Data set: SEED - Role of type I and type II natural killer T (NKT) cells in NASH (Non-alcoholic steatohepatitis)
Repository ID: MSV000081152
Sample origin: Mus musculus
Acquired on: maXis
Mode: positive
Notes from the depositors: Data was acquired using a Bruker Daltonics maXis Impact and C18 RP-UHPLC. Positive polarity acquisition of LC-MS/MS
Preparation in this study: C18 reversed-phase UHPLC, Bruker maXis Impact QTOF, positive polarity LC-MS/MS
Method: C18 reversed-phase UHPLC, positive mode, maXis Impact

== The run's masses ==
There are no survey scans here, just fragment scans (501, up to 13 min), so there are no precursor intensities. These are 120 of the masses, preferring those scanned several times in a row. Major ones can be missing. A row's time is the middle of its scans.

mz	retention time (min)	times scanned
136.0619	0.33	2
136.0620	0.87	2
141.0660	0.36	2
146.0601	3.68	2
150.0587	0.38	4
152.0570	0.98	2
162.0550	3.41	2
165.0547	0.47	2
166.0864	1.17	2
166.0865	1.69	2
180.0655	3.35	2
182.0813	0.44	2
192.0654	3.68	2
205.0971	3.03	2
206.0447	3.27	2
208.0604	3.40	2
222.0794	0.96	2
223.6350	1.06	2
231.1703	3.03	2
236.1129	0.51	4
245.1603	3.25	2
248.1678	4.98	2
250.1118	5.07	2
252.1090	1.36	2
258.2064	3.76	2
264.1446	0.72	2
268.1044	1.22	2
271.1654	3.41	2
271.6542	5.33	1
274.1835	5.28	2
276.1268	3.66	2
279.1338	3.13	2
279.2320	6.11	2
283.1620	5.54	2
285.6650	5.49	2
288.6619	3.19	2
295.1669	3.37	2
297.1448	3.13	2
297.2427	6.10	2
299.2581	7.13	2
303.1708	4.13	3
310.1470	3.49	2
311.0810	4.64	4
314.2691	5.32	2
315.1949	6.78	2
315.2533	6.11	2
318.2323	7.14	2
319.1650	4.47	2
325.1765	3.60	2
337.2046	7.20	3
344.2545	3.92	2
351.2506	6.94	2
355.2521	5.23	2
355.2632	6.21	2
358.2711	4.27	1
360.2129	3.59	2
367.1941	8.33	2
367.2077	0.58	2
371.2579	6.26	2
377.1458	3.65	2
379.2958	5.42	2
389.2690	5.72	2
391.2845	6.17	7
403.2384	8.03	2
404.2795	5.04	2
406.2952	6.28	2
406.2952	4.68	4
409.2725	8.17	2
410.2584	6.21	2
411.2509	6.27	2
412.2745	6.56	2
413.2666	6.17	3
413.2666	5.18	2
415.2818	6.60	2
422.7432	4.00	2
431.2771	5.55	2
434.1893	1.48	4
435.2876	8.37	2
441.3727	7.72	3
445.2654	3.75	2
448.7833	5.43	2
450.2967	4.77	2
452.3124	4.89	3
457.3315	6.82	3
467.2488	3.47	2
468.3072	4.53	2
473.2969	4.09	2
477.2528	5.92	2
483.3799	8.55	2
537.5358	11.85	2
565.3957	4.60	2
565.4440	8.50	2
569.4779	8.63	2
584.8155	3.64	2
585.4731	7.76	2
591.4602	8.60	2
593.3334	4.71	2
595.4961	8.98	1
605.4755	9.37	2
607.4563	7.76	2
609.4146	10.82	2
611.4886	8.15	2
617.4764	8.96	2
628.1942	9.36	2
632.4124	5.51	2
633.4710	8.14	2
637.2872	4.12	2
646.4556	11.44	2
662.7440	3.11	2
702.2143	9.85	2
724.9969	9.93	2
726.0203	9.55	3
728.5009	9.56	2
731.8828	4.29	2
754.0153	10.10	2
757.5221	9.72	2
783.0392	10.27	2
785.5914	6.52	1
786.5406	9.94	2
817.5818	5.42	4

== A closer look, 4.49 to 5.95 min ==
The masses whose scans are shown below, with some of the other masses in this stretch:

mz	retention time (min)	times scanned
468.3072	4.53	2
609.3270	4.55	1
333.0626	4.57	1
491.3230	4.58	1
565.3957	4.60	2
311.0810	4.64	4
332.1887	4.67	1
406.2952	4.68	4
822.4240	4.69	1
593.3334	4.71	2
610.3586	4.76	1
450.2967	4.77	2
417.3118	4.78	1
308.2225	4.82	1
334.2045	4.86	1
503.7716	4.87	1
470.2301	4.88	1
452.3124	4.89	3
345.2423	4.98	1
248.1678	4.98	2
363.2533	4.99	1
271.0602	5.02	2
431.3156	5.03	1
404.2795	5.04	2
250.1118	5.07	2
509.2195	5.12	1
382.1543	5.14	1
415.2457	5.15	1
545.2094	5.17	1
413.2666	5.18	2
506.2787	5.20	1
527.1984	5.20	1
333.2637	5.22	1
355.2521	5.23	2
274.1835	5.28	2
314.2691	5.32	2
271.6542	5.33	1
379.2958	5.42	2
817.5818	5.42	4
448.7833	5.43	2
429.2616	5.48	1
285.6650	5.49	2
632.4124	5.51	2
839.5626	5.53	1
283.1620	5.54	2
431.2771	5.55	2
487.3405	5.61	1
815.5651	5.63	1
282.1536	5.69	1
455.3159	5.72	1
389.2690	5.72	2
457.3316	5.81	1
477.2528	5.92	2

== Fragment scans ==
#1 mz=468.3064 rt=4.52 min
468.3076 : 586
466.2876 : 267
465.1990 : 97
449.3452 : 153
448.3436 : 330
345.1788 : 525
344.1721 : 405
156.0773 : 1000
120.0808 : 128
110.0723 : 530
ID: Tentative composition C24H42N3O6+. A better scan would help confirm this.

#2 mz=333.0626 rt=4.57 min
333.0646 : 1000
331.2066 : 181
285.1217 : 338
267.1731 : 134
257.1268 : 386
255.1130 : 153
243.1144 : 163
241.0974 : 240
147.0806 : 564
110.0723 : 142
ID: Composition C12H14N4NaO4S+; not identified further. Another ion of the same compound would help confirm this. Much of the strong signal is not assigned to this ion.

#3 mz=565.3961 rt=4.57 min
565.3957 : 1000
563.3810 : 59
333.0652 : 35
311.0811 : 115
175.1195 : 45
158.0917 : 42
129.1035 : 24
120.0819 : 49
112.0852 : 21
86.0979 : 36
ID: No formula scored well. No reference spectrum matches.

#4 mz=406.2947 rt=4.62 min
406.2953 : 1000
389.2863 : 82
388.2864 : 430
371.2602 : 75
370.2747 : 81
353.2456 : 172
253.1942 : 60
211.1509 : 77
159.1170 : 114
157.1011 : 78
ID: Composition C24H40NO4+; not identified further. A better scan would help confirm this. (p = 0.93).
Fragment ions:
m/z 157.1011 C12H13+
m/z 159.1170 C12H15+
m/z 370.2747 C24H36NO2+ (loss of 2 H2O)
m/z 371.2602 C24H35O3+ (loss of H2O + NH3)
m/z 388.2864 C24H38NO3+ (loss of H2O)
m/z 406.2953 C24H40NO4+ (precursor)
Candidates for C24H39NO4 [M+H]+, with the chance of each:
CC(CCC(=O)O)C1CCC2C3C(O)CC4CC(N)CCC4(C)C3CC(=O)C12C, p=8%
CC(CCC(N)=O)C1CCC2C3C(O)CC4CC(O)C=CC4(C)C3CC(O)C12C, p=4%
other, p=88%

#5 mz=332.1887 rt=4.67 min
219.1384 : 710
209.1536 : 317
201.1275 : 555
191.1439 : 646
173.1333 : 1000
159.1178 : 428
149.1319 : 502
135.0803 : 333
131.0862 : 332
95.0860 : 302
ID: Low-mass fragments fit 173.1333 C13H17+, 159.1178 C12H15+, 131.0862 C10H11+, 95.0860 C7H11+. Tentative formulas, best first: C16H30NO4S+ 0.45. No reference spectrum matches.

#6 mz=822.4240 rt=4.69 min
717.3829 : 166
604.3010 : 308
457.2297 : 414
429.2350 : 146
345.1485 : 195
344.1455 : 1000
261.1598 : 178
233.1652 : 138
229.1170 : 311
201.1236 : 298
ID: Ion C38H60N7O13+, likely [M+H]+ of C38H59N7O13; structure open. (p = 0.78).
Fragment ions:
m/z 201.1236 C9H17N2O3+
m/z 229.1170 C8H15N5O3+•
m/z 233.1652 C14H21N2O+
m/z 261.1598 C15H21N2O2+
m/z 604.3010 C29H42N5O9+
m/z 717.3829 C35H53N6O10+

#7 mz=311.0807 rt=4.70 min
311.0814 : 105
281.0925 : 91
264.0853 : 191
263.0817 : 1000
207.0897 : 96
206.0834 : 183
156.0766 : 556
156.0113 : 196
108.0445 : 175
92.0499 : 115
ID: Composition C12H15N4O4S+; not identified further.

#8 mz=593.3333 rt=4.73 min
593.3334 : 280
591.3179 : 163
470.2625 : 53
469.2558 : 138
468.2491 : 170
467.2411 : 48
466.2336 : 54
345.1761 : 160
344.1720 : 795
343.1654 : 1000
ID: Ion C33H45N4O6+, likely [M+H]+ of C33H44N4O6; structure open. (p = 0.88). Likely class: Tetrapyrroles and derivatives.
Fragment ions:
m/z 343.1654 C19H23N2O4+
m/z 466.2336 C26H32N3O5+
m/z 468.2491 C26H34N3O5+
m/z 469.2558 C26H35N3O5+•
m/z 593.3334 C33H45N4O6+ (precursor)
Candidates for C33H44N4O6 [M+H]+, with the chance of each:
CCC1=C(C)C(=O)NC1CC1=NC(=Cc2[nH]c(CC3NC(=O)C(CC)C3C)c(C)c2CCC(=O)O)C(CCC(=O)O)=C1C (in silico), p=12%
CCC=C(C)C(Cc1[nH]c(C=C2N=C(CC3NC(=O)C(C)=C3CC)C(C)=C2CCC(=O)O)c(CCC(=O)O)c1C)NC=O, p=4%
other, p=84%

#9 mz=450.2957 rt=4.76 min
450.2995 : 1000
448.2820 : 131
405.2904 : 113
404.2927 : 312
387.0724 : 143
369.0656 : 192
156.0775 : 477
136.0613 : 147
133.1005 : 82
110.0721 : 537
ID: Ion C24H40N3O5+, likely [M+H]+ of C24H39N3O5; structure open. (p = 0.76). Likely class: Carboxylic acids and derivatives.
Fragment ions:
m/z 110.0721 C5H8N3+
m/z 133.1005 C10H13+
m/z 136.0613 C4H10NO4+
m/z 156.0775 C6H10N3O2+
m/z 404.2927 C23H38N3O3+ (loss of CH2O2)
m/z 450.2995 C24H40N3O5+ (precursor)

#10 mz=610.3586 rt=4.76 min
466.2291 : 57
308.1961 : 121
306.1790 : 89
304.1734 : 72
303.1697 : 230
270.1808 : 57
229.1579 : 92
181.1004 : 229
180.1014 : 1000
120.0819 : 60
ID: Tentative composition C33H48N5O6+. Another ion of the same compound would help confirm this. (p = 0.77).
Fragment ions:
m/z 120.0819 C8H10N+
m/z 180.1014 C10H14NO2+
m/z 270.1808 C13H24N3O3+
m/z 308.1961 C16H26N3O3+

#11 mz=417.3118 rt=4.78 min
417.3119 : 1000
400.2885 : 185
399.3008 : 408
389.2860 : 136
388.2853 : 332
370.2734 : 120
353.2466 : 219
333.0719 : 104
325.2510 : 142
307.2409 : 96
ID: Tentative composition C25H41N2O3+. (p = 0.84).
Fragment ions:
m/z 353.2466 C24H33O2+
m/z 370.2734 C24H36NO2+ (loss of CH5NO)
m/z 388.2853 C24H38NO3+ (loss of CH3N)
m/z 399.3008 C25H39N2O2+ (loss of H2O)
m/z 417.3119 C25H41N2O3+ (precursor)

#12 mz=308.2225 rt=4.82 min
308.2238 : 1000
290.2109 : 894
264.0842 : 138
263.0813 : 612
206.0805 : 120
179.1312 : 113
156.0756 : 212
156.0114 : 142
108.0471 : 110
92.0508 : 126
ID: Tentative composition C18H30NO3+. A better scan would help confirm this.

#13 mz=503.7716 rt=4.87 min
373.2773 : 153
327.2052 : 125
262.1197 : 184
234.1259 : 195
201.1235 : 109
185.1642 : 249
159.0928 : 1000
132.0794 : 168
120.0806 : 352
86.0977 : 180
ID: Low-mass fragments fit 120.0806 C8H10N+. Possible markers: 120.0806 (phenylalanine immonium). No formula scored well. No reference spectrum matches.

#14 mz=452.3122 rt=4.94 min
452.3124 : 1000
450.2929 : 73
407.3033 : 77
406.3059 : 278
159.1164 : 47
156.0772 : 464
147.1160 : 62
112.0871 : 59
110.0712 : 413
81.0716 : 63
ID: Ion C24H42N3O5+, likely [M+H]+ of C24H41N3O5; structure open. (p = 0.88). Likely class: Carboxylic acids and derivatives.
Fragment ions:
m/z 110.0712 C5H8N3+
m/z 112.0871 C5H10N3+
m/z 156.0772 C6H10N3O2+
m/z 159.1164 C12H15+
m/z 406.3059 C23H40N3O3+ (loss of CH2O2)
m/z 452.3124 C24H42N3O5+ (precursor)
Candidates for C24H41N3O5 [M+H]+, with the chance of each:
O=C(O)CCCCCCCCCCCCCCCCC(=O)NC(Cc1cnc[nH]1)C(=O)O (in silico), p=12%
O=C(CCCCCCCC1OC1CCCCCCCCO)NC(Cc1cnc[nH]1)C(=O)O (in silico), p=4%
other, p=84%

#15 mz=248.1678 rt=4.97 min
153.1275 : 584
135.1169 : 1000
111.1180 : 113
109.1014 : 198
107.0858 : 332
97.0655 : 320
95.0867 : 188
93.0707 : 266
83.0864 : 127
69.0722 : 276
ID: Tentative composition C12H26NO2S+. A better scan would help confirm this. (p = 0.85).
Fragment ions:
m/z 83.0864 C6H11+
m/z 93.0707 C7H9+
m/z 97.0655 C6H9O+
m/z 107.0858 C8H11+
m/z 109.1014 C8H13+
m/z 111.1180 C8H15+
m/z 135.1169 C10H15+
m/z 153.1275 C10H17O+

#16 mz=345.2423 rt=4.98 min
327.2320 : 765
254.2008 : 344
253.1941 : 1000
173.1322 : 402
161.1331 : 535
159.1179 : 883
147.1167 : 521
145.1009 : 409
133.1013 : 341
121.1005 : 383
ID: Composition C22H33O3+; not identified further. (p = 1.00).
Fragment ions:
m/z 121.1005 C9H13+
m/z 133.1013 C10H13+
m/z 145.1009 C11H13+
m/z 147.1167 C11H15+
m/z 159.1179 C12H15+
m/z 161.1331 C12H17+
m/z 173.1322 C13H17+
m/z 327.2320 C22H31O2+ (loss of H2O)
Candidates, with the chance of each:
Dinorhyocholic acid, CC(C(=O)O)C1CCC2C3C(O)C(O)C4CC(O)CCC4(C)C3CCC12C as [M+H-2H2O]+, p=17%
CC1C(=O)OC2CC3C4CCC5CC6OC6CC5(C)C4CCC3(C)C21 as [M+H]+, p=9%
CC1C(=O)OC2CC3C4CCC5CC(O)C(O)CC5(C)C4CCC3(C)C21 as [M+H-H2O]+, p=7%
CC(C(=O)O)C1CCC2C3CC(=O)C45CC4CCC5(C)C3CCC12C as [M+H]+, p=4%
CC1C(=O)OC2CC3C4CCC5CC(=O)CCC5(C)C4CCC3(C)C21 as [M+H]+, p=4%
other, p=59%

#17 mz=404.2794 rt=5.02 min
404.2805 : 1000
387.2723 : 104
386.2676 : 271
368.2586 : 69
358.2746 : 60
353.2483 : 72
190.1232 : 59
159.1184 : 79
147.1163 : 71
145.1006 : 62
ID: Composition C24H38NO4+; not identified further. A better scan would help confirm this.

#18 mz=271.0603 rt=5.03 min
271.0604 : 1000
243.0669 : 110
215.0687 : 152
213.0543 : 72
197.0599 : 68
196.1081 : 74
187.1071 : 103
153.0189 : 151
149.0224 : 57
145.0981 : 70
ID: Composition C15H11O5+; not identified further.

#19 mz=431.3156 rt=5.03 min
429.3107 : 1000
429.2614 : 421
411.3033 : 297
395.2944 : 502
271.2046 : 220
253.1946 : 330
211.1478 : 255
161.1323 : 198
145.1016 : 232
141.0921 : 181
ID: Composition C27H43O4+; not identified further. A better scan would help confirm this. (p = 0.96).
Fragment ions:
m/z 141.0921 C8H13O2+
m/z 145.1016 C11H13+
m/z 161.1323 C12H17+
m/z 211.1478 C16H19+
m/z 253.1946 C19H25+
m/z 395.2944 C27H39O2+ (loss of 2 H2O)

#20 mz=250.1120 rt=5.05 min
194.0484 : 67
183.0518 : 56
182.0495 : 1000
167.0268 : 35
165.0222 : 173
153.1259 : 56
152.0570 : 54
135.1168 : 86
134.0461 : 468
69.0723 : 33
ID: Ion C11H16N5S+, likely [M+H]+ of C11H15N5S; structure open. (p = 0.97). Likely class: Imidazopyrimidines.
Fragment ions:
m/z 134.0461 C5H4N5+
m/z 182.0495 C6H8N5S+ (loss of C5H8)
Candidates for C11H15N5S [M+H]+, with the chance of each:
N-(3-methylbut-2-enyl)-2-methylsulfanyl-7H-purin-6-amine, CSc1nc(NCC=C(C)C)c2[nH]cnc2n1, p=34%
other, p=66%

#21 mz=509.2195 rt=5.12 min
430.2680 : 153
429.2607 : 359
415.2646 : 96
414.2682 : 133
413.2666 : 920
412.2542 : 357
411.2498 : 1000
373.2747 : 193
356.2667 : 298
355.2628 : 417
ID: Ion C24H38NaO8S+, likely [M+Na]+ of C24H38O8S; structure open. (p = 0.90). Likely class: Steroids and steroid derivatives. A better scan would help confirm this.
Fragment ions:
m/z 355.2628 C22H36NaO2+
m/z 411.2498 C24H36NaO4+ (loss of H2O4S)
m/z 413.2666 C24H38NaO4+ (loss of O4S)
m/z 429.2607 C24H38NaO5+ (loss of SO3)
Candidates for C24H38O8S [M+Na]+, with the chance of each:
CC(CCC(=O)O)C1CCC2C3C(O)CC4CC(OS(=O)(=O)O)CCC4(C)C3CC(=O)C12C (in silico), p=10%
CC(CCC(=O)O)C1CCC2C3C(OS(=O)(=O)O)CC4CC(=O)CCC4(C)C3CC(O)C12C, p=10%
other, p=80%

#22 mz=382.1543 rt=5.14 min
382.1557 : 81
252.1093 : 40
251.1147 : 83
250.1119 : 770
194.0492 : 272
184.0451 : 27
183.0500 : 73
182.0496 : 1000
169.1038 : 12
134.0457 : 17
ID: Likely CSc1nc(NCC=C(C)C)c2ncn(C3OC(CO)C(O)C3O)c2n1 (C16H23N5O4S, [M+H]+). (p = 0.75). Likely class: Purine nucleosides.
Fragment ions:
m/z 182.0496 C6H8N5S+
m/z 250.1119 C11H16N5S+ (piece *n1cnc2c(NCC=C(C)C)nc(SC)nc21)
m/z 382.1557 C16H24N5O4S+ (precursor)
Candidates for C16H23N5O4S [M+H]+, with the chance of each:
CSc1nc(NCC=C(C)C)c2ncn(C3OC(CO)C(O)C3O)c2n1, p=75%
other, p=25%

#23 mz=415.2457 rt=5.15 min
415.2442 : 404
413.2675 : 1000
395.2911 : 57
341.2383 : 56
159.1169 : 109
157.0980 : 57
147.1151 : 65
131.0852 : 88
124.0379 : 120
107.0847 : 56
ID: Low-mass fragments fit 159.1169 C12H15+, 131.0852 C10H11+. No formula scored well. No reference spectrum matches.

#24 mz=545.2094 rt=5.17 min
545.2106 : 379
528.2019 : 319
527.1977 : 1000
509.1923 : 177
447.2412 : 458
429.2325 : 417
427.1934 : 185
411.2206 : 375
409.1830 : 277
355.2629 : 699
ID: No formula scored well. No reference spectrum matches.

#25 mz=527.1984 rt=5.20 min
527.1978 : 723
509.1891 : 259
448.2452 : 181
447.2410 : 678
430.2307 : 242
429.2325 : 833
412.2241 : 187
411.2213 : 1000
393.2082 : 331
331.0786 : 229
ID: Neutral losses: H2O to 509.1891, SO3 to 447.2410. No formula scored well. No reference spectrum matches.

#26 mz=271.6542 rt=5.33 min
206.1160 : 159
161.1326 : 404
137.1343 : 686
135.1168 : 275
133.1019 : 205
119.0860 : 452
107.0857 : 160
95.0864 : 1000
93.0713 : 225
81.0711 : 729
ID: No formula scored well. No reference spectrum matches.

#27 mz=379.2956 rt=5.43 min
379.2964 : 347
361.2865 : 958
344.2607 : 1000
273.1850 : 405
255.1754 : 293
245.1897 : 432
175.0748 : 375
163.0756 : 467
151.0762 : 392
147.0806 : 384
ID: Ion C22H39N2O3+, likely [M+H]+ of C22H38N2O3; structure open. (p = 0.87).
Fragment ions:
m/z 147.0806 C10H11O+
m/z 151.0762 C9H11O2+
m/z 163.0756 C10H11O2+
m/z 175.0748 C11H11O2+
m/z 245.1897 C17H25O+
m/z 361.2865 C22H37N2O2+ (loss of H2O)
m/z 379.2964 C22H39N2O3+ (precursor)

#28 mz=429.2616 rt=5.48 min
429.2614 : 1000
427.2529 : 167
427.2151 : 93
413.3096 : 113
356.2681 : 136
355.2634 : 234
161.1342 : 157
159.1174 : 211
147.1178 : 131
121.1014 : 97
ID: [M+Na]+ of C24H38O5; a weak lead is 3-alpha-7-beta-12-keto, CC(CCC(=O)O)C1CCC2C3C(O)CC4CC(O)CCC4(C)C3CC(=O)C12C or something close to it. A better scan would help confirm this. (p = 0.60).
Fragment ions:
m/z 121.1014 C9H13+
m/z 147.1178 C11H15+
m/z 159.1174 C12H15+
m/z 355.2634 C24H35O2+
m/z 356.2681 C22H37NaO2+•
m/z 429.2614 C24H38NaO5+ (precursor)
Candidates for C24H38O5 [M+Na]+, with the chance of each:
3-alpha-7-beta-12-keto, CC(CCC(=O)O)C1CCC2C3C(O)CC4CC(O)CCC4(C)C3CC(=O)C12C, p=34%
6alpha,7alpha-Dihydroxy-3-oxo-5beta-cholan-24-oic Acid, CC(CCC(=O)O)C1CCC2C3C(O)C(O)C4CC(=O)CCC4(C)C3CCC12C, p=11%
CC(CCC(=O)O)C1CCC2C3C(O)CC4CC(O)CCC4(C)C3C(=O)CC12C, p=5%
CC(CCC(=O)O)C1CCC2C3CC(O)C4CC(O)CCC4(C)C3CC(=O)C12C, p=5%
CC(CCC(=O)O)C1CC(=O)C2C3CCC4CC(O)CCC4(C)C3CC(O)C12C, p=3%
other, p=42%

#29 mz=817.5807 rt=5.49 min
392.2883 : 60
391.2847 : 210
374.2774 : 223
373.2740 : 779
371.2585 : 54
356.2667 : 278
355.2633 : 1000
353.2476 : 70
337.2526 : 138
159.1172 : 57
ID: Composition C48H81O10+; not identified further. (p = 1.00). Likely class: Steroids and steroid derivatives.
Fragment ions:
m/z 159.1172 C12H15+
m/z 337.2526 C24H33O+
m/z 353.2476 C24H33O2+
m/z 355.2633 C24H35O2+
m/z 371.2585 C24H35O3+
m/z 373.2740 C24H37O3+
m/z 391.2847 C24H39O4+

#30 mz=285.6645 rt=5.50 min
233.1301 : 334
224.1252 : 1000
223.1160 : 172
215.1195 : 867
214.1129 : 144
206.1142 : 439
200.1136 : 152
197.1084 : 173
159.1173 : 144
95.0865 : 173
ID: No formula scored well. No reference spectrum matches.

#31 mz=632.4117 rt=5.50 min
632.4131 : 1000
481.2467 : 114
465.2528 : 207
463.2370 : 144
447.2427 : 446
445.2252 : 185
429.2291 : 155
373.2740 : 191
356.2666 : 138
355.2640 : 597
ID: No formula scored well. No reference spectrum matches.

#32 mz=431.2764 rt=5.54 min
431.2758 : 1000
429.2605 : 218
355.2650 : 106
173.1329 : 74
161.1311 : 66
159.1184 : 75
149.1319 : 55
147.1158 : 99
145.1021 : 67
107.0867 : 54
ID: Composition C24H40NaO5+; not identified further.

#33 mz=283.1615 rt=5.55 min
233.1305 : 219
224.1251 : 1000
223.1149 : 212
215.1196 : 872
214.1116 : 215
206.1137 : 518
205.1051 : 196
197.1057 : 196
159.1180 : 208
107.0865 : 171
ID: No formula scored well. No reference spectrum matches.

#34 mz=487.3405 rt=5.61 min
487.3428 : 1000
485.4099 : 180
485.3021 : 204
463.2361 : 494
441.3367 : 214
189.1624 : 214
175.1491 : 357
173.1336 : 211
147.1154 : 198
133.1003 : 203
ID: Tentative composition C30H47O5+.

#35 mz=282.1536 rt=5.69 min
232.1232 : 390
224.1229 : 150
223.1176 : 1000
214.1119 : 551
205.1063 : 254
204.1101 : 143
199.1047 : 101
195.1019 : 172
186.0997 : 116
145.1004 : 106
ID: No formula scored well. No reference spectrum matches.

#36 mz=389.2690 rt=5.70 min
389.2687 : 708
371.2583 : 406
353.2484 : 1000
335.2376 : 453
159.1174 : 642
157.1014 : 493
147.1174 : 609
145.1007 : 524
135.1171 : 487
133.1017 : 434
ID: Ion C24H37O4+, likely [M+H]+ of C24H36O4; structure open. (p = 0.82). Likely class: Steroids and steroid derivatives.
Fragment ions:
m/z 133.1017 C10H13+
m/z 135.1171 C10H15+
m/z 145.1007 C11H13+
m/z 147.1174 C11H15+
m/z 157.1014 C12H13+
m/z 159.1174 C12H15+
m/z 335.2376 C24H31O+ (loss of 3 H2O)
m/z 353.2484 C24H33O2+ (loss of 2 H2O)
m/z 371.2583 C24H35O3+ (loss of H2O)
m/z 389.2687 C24H37O4+ (precursor)

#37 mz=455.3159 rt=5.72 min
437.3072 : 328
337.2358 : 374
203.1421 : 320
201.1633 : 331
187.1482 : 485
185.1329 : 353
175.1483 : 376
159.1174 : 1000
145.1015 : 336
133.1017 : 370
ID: Composition C29H43O4+; not identified further. (p = 0.99).
Fragment ions:
m/z 133.1017 C10H13+
m/z 145.1015 C11H13+
m/z 159.1174 C12H15+
m/z 175.1483 C13H19+
m/z 185.1329 C14H17+
m/z 187.1482 C14H19+
m/z 201.1633 C15H21+
m/z 437.3072 C29H41O3+ (loss of H2O)

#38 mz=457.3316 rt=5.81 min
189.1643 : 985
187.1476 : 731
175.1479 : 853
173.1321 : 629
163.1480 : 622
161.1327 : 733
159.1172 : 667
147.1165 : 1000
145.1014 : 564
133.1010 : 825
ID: Ion C29H45O4+, likely [M+H]+ of C29H44O4; structure open. (p = 0.85).
Fragment ions:
m/z 133.1010 C10H13+
m/z 145.1014 C11H13+
m/z 147.1165 C11H15+
m/z 159.1172 C12H15+
m/z 161.1327 C12H17+
m/z 163.1480 C12H19+
m/z 173.1321 C13H17+
m/z 175.1479 C13H19+
m/z 187.1476 C14H19+
m/z 189.1643 C14H21+
Candidates for C29H44O4 [M+H]+, with the chance of each:
30-Norhederagenin, C=C1CCC2(C(=O)O)CCC3(C)C(=CCC4C5(C)CCC(O)C(C)(CO)C5CCC43C)C2C1, p=17%
other, p=83%

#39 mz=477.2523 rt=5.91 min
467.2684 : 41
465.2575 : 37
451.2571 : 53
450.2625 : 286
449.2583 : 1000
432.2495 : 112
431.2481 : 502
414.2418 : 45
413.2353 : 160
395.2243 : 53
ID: Neutral losses: CO to 449.2583, CH2O2 to 431.2481. Tentative formulas, best first: C32H33N2O2+ 0.27. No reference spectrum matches.

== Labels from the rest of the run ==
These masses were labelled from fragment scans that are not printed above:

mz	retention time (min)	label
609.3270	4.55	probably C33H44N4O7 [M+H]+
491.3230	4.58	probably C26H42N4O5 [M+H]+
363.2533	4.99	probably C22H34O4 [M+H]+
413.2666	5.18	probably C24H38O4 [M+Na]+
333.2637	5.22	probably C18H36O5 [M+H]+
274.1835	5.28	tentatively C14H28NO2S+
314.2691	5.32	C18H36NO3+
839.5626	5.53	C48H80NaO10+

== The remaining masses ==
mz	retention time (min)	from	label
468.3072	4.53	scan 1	tentatively C24H42N3O6+
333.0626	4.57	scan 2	probably C12H14N4NaO4S+ (the spectrum may be mixed)
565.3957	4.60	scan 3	unassigned
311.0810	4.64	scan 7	probably C12H15N4O4S+
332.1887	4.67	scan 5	unassigned
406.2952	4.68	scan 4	probably C24H40NO4+
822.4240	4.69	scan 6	probably C38H59N7O13 [M+H]+
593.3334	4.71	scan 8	probably C33H44N4O6 [M+H]+
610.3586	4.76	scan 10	tentatively C33H48N5O6+
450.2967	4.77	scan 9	probably C24H39N3O5 [M+H]+
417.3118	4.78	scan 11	tentatively C25H41N2O3+
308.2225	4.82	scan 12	tentatively C18H30NO3+
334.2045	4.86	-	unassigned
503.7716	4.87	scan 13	unassigned
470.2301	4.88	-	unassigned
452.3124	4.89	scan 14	probably C24H41N3O5 [M+H]+
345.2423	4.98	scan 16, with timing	probably [M+H-H2O]+ of the molecule that gives 363.2533 (C22H34O4)
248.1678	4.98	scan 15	tentatively C12H26NO2S+
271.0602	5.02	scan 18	probably C15H11O5+
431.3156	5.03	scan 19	probably C27H43O4+
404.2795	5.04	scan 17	probably C24H38NO4+
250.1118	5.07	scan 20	probably C11H15N5S [M+H]+
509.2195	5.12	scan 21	probably C24H38O8S [M+Na]+
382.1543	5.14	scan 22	likely CSc1nc(NCC=C(C)C)c2ncn(C3OC(CO)C(O)C3O)c2n1, C16H23N5O4S [M+H]+
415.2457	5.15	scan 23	unassigned
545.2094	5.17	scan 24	unassigned
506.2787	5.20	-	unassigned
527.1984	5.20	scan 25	unassigned
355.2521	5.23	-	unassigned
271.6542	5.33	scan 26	unassigned
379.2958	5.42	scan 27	probably C22H38N2O3 [M+H]+
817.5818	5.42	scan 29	C48H81O10+
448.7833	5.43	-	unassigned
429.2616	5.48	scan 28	tentatively 3-alpha-7-beta-12-keto or an isomer, C24H38O5 [M+Na]+
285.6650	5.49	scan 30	unassigned
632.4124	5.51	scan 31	unassigned
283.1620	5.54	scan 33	unassigned
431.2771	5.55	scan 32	probably C24H40NaO5+
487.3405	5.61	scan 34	tentatively C30H47O5+
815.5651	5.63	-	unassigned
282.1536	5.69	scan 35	unassigned
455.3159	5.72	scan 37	C29H43O4+
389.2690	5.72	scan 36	probably C24H36O4 [M+H]+
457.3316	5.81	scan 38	probably C29H44O4 [M+H]+
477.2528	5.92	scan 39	unassigned

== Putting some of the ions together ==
- At 4.99 min, 2 masses probably come from one molecule, C22H34O4: 363.2533 [M+H]+ and 345.2423 [M+H-H2O]+.